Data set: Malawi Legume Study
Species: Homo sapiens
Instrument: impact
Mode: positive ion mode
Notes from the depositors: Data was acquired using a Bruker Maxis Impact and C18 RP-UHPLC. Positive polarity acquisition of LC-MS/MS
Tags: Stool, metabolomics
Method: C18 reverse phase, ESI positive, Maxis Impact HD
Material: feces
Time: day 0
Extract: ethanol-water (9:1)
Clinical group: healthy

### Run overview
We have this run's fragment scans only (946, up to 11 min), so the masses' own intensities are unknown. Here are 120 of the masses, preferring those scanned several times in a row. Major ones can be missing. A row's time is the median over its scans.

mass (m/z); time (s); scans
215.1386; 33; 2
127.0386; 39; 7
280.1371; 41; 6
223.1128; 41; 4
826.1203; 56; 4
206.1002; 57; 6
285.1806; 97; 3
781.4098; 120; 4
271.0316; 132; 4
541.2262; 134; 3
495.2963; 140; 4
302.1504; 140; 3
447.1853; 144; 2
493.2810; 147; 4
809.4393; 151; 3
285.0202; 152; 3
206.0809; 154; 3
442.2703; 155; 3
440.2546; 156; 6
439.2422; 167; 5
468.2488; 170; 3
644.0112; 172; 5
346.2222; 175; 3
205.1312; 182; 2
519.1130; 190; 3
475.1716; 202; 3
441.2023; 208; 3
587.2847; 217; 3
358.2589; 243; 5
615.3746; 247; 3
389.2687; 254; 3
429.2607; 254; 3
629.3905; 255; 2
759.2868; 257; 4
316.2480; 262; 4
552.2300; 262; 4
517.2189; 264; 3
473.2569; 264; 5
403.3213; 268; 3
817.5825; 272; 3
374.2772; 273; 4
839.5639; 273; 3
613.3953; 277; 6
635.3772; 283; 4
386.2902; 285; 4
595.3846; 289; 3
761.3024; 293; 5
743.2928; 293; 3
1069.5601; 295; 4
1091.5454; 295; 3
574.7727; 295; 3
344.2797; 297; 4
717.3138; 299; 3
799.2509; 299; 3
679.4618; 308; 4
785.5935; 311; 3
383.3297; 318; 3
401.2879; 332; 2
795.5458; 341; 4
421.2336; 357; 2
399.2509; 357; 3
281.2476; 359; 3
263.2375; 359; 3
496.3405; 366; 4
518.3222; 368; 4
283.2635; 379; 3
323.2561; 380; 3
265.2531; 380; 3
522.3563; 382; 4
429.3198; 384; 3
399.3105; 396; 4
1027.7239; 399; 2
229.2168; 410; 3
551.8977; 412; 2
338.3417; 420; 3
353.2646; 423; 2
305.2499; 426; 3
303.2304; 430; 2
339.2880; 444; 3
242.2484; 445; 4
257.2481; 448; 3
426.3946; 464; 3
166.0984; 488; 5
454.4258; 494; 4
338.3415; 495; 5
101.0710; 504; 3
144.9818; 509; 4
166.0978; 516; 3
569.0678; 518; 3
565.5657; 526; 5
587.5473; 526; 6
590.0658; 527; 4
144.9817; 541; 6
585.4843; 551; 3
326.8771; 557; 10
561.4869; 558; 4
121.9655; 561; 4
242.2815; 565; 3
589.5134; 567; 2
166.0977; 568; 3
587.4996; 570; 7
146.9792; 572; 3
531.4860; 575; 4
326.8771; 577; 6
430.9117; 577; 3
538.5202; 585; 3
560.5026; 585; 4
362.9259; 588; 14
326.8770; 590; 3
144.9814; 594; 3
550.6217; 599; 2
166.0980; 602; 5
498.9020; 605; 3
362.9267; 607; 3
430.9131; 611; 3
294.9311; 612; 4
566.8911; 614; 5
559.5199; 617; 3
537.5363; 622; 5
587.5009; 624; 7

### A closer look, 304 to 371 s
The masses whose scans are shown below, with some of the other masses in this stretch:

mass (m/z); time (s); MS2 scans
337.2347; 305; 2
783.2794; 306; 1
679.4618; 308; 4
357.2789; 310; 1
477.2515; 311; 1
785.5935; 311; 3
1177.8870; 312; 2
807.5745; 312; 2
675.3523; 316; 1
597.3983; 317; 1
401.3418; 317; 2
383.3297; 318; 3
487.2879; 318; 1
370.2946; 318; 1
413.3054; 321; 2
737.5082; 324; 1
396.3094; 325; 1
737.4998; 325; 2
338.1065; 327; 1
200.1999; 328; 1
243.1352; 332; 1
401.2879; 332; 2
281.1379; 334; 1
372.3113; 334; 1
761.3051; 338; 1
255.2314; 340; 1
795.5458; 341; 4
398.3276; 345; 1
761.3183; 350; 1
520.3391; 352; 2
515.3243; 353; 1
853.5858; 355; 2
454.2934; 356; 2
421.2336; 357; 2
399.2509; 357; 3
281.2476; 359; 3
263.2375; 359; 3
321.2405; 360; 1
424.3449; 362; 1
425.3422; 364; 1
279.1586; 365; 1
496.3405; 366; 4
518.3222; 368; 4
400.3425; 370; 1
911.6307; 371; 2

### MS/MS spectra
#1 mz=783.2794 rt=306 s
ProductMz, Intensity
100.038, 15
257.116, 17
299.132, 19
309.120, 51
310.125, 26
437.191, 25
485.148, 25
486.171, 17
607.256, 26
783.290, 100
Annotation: Best ion formula, uncertain: C39H44N4NaO12+. A better scan would help confirm this.
Ranked candidates for C39H44N4O12 [M+Na]+: Bilirubin glucuronide, C=CC1=C(C)C(=Cc2[nH]c(Cc3[nH]c(C=C4NC(=O)C(C)=C4C=C)c(C)c3CCC(=O)O)c(CCC(=O)OC3OC(C(=O)O)C(O)C(O)C3O)c2C)NC1=O (8%); mono(glucosyluronic acid)bilirubin, C=CC1=C(C)C(=Cc2[nH]c(Cc3[nH]c(C=C4NC(=O)C(C)=C4C=C)c(C)c3CCC(=O)OC3OC(C(=O)O)C(O)C(O)C3O)c(CCC(=O)O)c2C)NC1=O (8%); C=CC1=C(C)C(=Cc2[nH]c(Cc3[nH]c(C=C4NC(=O)C(C)=C4C=C)c(C)c3CCC(=O)O)c(CCC(=O)OC3C(O)OC(C(=O)O)C(O)C3O)c2C)NC1=O (4%); other (80%)

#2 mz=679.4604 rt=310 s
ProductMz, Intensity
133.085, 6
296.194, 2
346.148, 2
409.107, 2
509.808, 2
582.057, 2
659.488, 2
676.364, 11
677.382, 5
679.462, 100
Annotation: Best ion formula, uncertain: C33H68NaO12+. This ion alone may not settle the call.

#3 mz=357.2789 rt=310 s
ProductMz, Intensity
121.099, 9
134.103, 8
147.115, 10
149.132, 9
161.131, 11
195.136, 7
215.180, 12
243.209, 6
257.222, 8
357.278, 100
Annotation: Ion formula C24H37O2+; adduct and structure open.

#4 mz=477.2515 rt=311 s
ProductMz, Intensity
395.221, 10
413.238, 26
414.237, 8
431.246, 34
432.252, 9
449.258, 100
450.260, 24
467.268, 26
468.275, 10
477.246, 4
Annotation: Losses from the precursor: CO to 449.258, CH2O2 to 431.246, CH2O2 + H2O to 413.238. Formula candidates: C25H38N2O5P+, score 0.33. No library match.

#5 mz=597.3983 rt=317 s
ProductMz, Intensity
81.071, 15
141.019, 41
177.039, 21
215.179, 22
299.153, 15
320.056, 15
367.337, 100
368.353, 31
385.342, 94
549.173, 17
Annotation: Best ion formula, uncertain: C33H57O9+. Some main peaks are unassigned, so the spectrum may be mixed.

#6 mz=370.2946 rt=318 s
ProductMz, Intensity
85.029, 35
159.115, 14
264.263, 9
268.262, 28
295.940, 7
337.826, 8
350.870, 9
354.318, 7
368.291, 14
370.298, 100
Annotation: Best ion formula, uncertain: C21H40NO4+.

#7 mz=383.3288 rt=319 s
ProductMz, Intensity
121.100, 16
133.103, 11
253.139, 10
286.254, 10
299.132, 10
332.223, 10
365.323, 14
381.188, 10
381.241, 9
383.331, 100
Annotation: Best ion formula, uncertain: C27H43O+. A better scan would help confirm this.

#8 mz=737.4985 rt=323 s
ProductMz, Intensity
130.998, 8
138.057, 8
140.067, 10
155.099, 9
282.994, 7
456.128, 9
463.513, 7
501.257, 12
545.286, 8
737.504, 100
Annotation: Best ion formula, uncertain: C36H74NaO13+. This ion alone may not settle the call.

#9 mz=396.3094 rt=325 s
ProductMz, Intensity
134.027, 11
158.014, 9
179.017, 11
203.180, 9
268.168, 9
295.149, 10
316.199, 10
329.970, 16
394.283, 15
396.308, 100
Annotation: Best ion formula, uncertain: C23H42NO4+. A better scan would help confirm this.

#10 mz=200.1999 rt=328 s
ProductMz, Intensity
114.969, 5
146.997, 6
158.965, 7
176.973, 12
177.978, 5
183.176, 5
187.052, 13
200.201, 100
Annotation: Best ion formula, uncertain: C12H26NO+. A better scan would help confirm this.

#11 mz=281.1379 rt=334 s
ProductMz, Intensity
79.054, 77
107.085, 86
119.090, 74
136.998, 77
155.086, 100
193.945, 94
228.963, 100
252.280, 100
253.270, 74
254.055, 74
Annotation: Ion formula C15H21O5+; adduct and structure open. A better scan would help confirm this. Some main peaks are unassigned, so the spectrum may be mixed.

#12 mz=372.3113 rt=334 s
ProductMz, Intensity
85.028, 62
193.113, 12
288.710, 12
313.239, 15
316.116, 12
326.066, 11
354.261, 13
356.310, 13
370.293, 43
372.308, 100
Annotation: Best ion formula, uncertain: C21H42NO4+.

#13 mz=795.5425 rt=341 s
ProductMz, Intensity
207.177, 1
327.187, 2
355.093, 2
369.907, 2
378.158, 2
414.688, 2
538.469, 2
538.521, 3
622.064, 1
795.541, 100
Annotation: Best ion formula, uncertain: C39H80NaO14+. This ion alone may not settle the call.

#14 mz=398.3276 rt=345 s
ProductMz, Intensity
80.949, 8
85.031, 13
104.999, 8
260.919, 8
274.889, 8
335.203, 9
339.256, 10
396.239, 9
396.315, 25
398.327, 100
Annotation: Best ion formula, uncertain: C23H44NO4+.

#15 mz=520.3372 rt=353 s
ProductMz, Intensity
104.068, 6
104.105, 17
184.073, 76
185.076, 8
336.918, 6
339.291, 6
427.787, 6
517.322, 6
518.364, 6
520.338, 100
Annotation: A weak lead: LPC 18:2, C26H50NO7P, [M+H]+.
Peak assignments: 520.338 precursor; 339.291 C21H39O3+; 184.073 C5H15NO4P+

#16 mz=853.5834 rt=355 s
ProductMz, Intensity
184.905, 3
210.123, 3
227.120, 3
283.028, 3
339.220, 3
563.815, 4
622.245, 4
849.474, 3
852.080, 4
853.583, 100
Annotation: Best ion formula, uncertain: C42H86NaO15+. This ion alone may not settle the call.

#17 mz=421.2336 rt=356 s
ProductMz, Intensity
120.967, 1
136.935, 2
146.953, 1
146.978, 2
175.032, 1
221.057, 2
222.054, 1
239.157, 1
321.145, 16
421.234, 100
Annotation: Tentatively Tri(butoxyethyl)phosphate, CCCCOCCOP(=O)(OCCOCCCC)OCCOCCCC (C18H39O7P, [M+Na]+). Class: Organic phosphoric acids and derivatives.
Peak assignments: 421.234 precursor; 321.145 C12H27NaO6P+
Ranked candidates for C18H39O7P [M+Na]+: Tri(butoxyethyl)phosphate, CCCCOCCOP(=O)(OCCOCCCC)OCCOCCCC (62%); other (38%)

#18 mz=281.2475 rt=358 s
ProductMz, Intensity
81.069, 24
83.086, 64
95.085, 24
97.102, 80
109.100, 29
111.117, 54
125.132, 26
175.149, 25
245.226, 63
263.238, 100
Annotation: C18H33O2+; most likely C18H32O2 as [M+H]+. No structure assigned. Class: Fatty Acyls.
Peak assignments: 263.238 C18H31O+ loss of H2O; 245.226 C18H29+ loss of 2 H2O; 125.132 C9H17+; 111.117 C8H15+; 109.100 C8H13+; 97.102 C7H13+; 95.085 C7H11+; 83.086 C6H11+; 81.069 C6H9+

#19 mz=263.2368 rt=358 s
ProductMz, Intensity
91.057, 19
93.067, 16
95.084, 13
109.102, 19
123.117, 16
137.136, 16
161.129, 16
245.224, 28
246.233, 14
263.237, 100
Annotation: Ion formula C18H31O+; adduct and structure open.

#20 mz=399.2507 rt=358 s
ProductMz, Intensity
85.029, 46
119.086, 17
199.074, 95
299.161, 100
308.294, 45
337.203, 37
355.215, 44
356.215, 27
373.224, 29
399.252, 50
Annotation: Comes out with scan 17, and the two masses fit one molecule, C18H39O7P, as [M+Na]+ there and [M+H]+ here. Going by this scan only: Best ion formula, uncertain: C23H36NaO4+.

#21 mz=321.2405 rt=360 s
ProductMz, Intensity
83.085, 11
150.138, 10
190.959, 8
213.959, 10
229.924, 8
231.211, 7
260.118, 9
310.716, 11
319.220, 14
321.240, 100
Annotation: Best ion formula, uncertain: C20H33O3+. A better scan would help confirm this.

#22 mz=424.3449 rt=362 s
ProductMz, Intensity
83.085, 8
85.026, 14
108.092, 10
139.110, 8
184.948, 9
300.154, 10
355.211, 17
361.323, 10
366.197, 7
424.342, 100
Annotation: Best ion formula, uncertain: C25H46NO4+. A better scan would help confirm this.

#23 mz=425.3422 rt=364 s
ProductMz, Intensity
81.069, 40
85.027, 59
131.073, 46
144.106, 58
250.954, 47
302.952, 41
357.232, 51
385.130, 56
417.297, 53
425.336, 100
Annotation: Best ion formula, uncertain: C29H45O2+. The call may need more than this one scan.

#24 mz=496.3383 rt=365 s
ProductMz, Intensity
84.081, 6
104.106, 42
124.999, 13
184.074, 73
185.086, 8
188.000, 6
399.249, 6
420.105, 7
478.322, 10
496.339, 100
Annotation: Level 3: LPC 16:0 | C24H50NO7P | [M+H]+. The spectrum gives chain length, not branching or attachment site.
Peak assignments: 496.339 precursor; 399.249 C18H40O7P+ loss of C6H11N; 184.074 C5H15NO4P+; 124.999 C2H6O4P+; 84.081 C5H10N+

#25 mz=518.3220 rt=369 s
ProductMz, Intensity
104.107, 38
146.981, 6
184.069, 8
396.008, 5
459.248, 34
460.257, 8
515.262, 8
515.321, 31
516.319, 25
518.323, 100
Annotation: Appears at about the same time as scan 24, and the two masses fit one molecule, C24H50NO7P, as [M+H]+ there and [M+Na]+ here. Likely the lipid LPC 16:0 (C24H50NO7P, [M+Na]+).
Peak assignments: 518.323 precursor; 459.248 C21H41NaO7P+ loss of C3H9N; 146.981 C2H5NaO4P+; 104.107 C5H14NO+

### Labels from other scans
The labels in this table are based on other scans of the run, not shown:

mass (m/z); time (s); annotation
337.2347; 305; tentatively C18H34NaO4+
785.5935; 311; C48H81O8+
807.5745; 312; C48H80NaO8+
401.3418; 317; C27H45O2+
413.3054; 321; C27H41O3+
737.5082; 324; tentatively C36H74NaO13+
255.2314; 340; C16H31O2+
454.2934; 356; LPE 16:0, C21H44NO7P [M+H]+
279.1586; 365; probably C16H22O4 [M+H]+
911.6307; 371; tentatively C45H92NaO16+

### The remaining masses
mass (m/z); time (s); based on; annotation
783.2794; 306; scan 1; tentatively C39H44N4NaO12+
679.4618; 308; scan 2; tentatively C33H68NaO12+
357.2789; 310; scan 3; probably C24H37O2+
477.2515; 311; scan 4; unknown
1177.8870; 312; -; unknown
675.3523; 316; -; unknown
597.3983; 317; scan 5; tentatively C33H57O9+ (the spectrum may be mixed)
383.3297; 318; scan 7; tentatively C27H43O+
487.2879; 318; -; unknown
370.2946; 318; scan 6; tentatively C21H40NO4+
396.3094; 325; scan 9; tentatively C23H42NO4+
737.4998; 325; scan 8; tentatively C36H74NaO13+
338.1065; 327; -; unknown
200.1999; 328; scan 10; tentatively C12H26NO+
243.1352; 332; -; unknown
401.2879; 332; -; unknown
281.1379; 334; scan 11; probably C15H21O5+ (the spectrum may be mixed)
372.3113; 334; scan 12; tentatively C21H42NO4+
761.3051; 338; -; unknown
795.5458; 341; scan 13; tentatively C39H80NaO14+
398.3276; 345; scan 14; tentatively C23H44NO4+
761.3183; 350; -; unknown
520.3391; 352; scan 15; tentatively LPC 18:2, C26H50NO7P [M+H]+
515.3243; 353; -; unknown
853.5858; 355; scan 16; tentatively C42H86NaO15+
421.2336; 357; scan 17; tentatively Tri(butoxyethyl)phosphate, C18H39O7P [M+Na]+, usually a lab contaminant
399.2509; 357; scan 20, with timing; tentatively C23H36NaO4+, though it may just be [M+H]+ of the molecule that gives 421.2336 (tentatively Tri(butoxyethyl)phosphate), usually a lab contaminant
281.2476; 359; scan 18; probably C18H32O2 [M+H]+
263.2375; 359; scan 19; probably C18H31O+
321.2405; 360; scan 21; tentatively C20H33O3+
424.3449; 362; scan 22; tentatively C25H46NO4+
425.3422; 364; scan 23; tentatively C29H45O2+
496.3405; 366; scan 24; LPC 16:0, C24H50NO7P [M+H]+
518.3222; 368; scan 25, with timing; probably [M+Na]+ of the molecule that gives 496.3405 (LPC 16:0)
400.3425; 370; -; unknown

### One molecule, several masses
- At 366 s, 2 masses probably come from one molecule, LPC 16:0 (C24H50NO7P): 496.3405 [M+H]+ and 518.3222 [M+Na]+.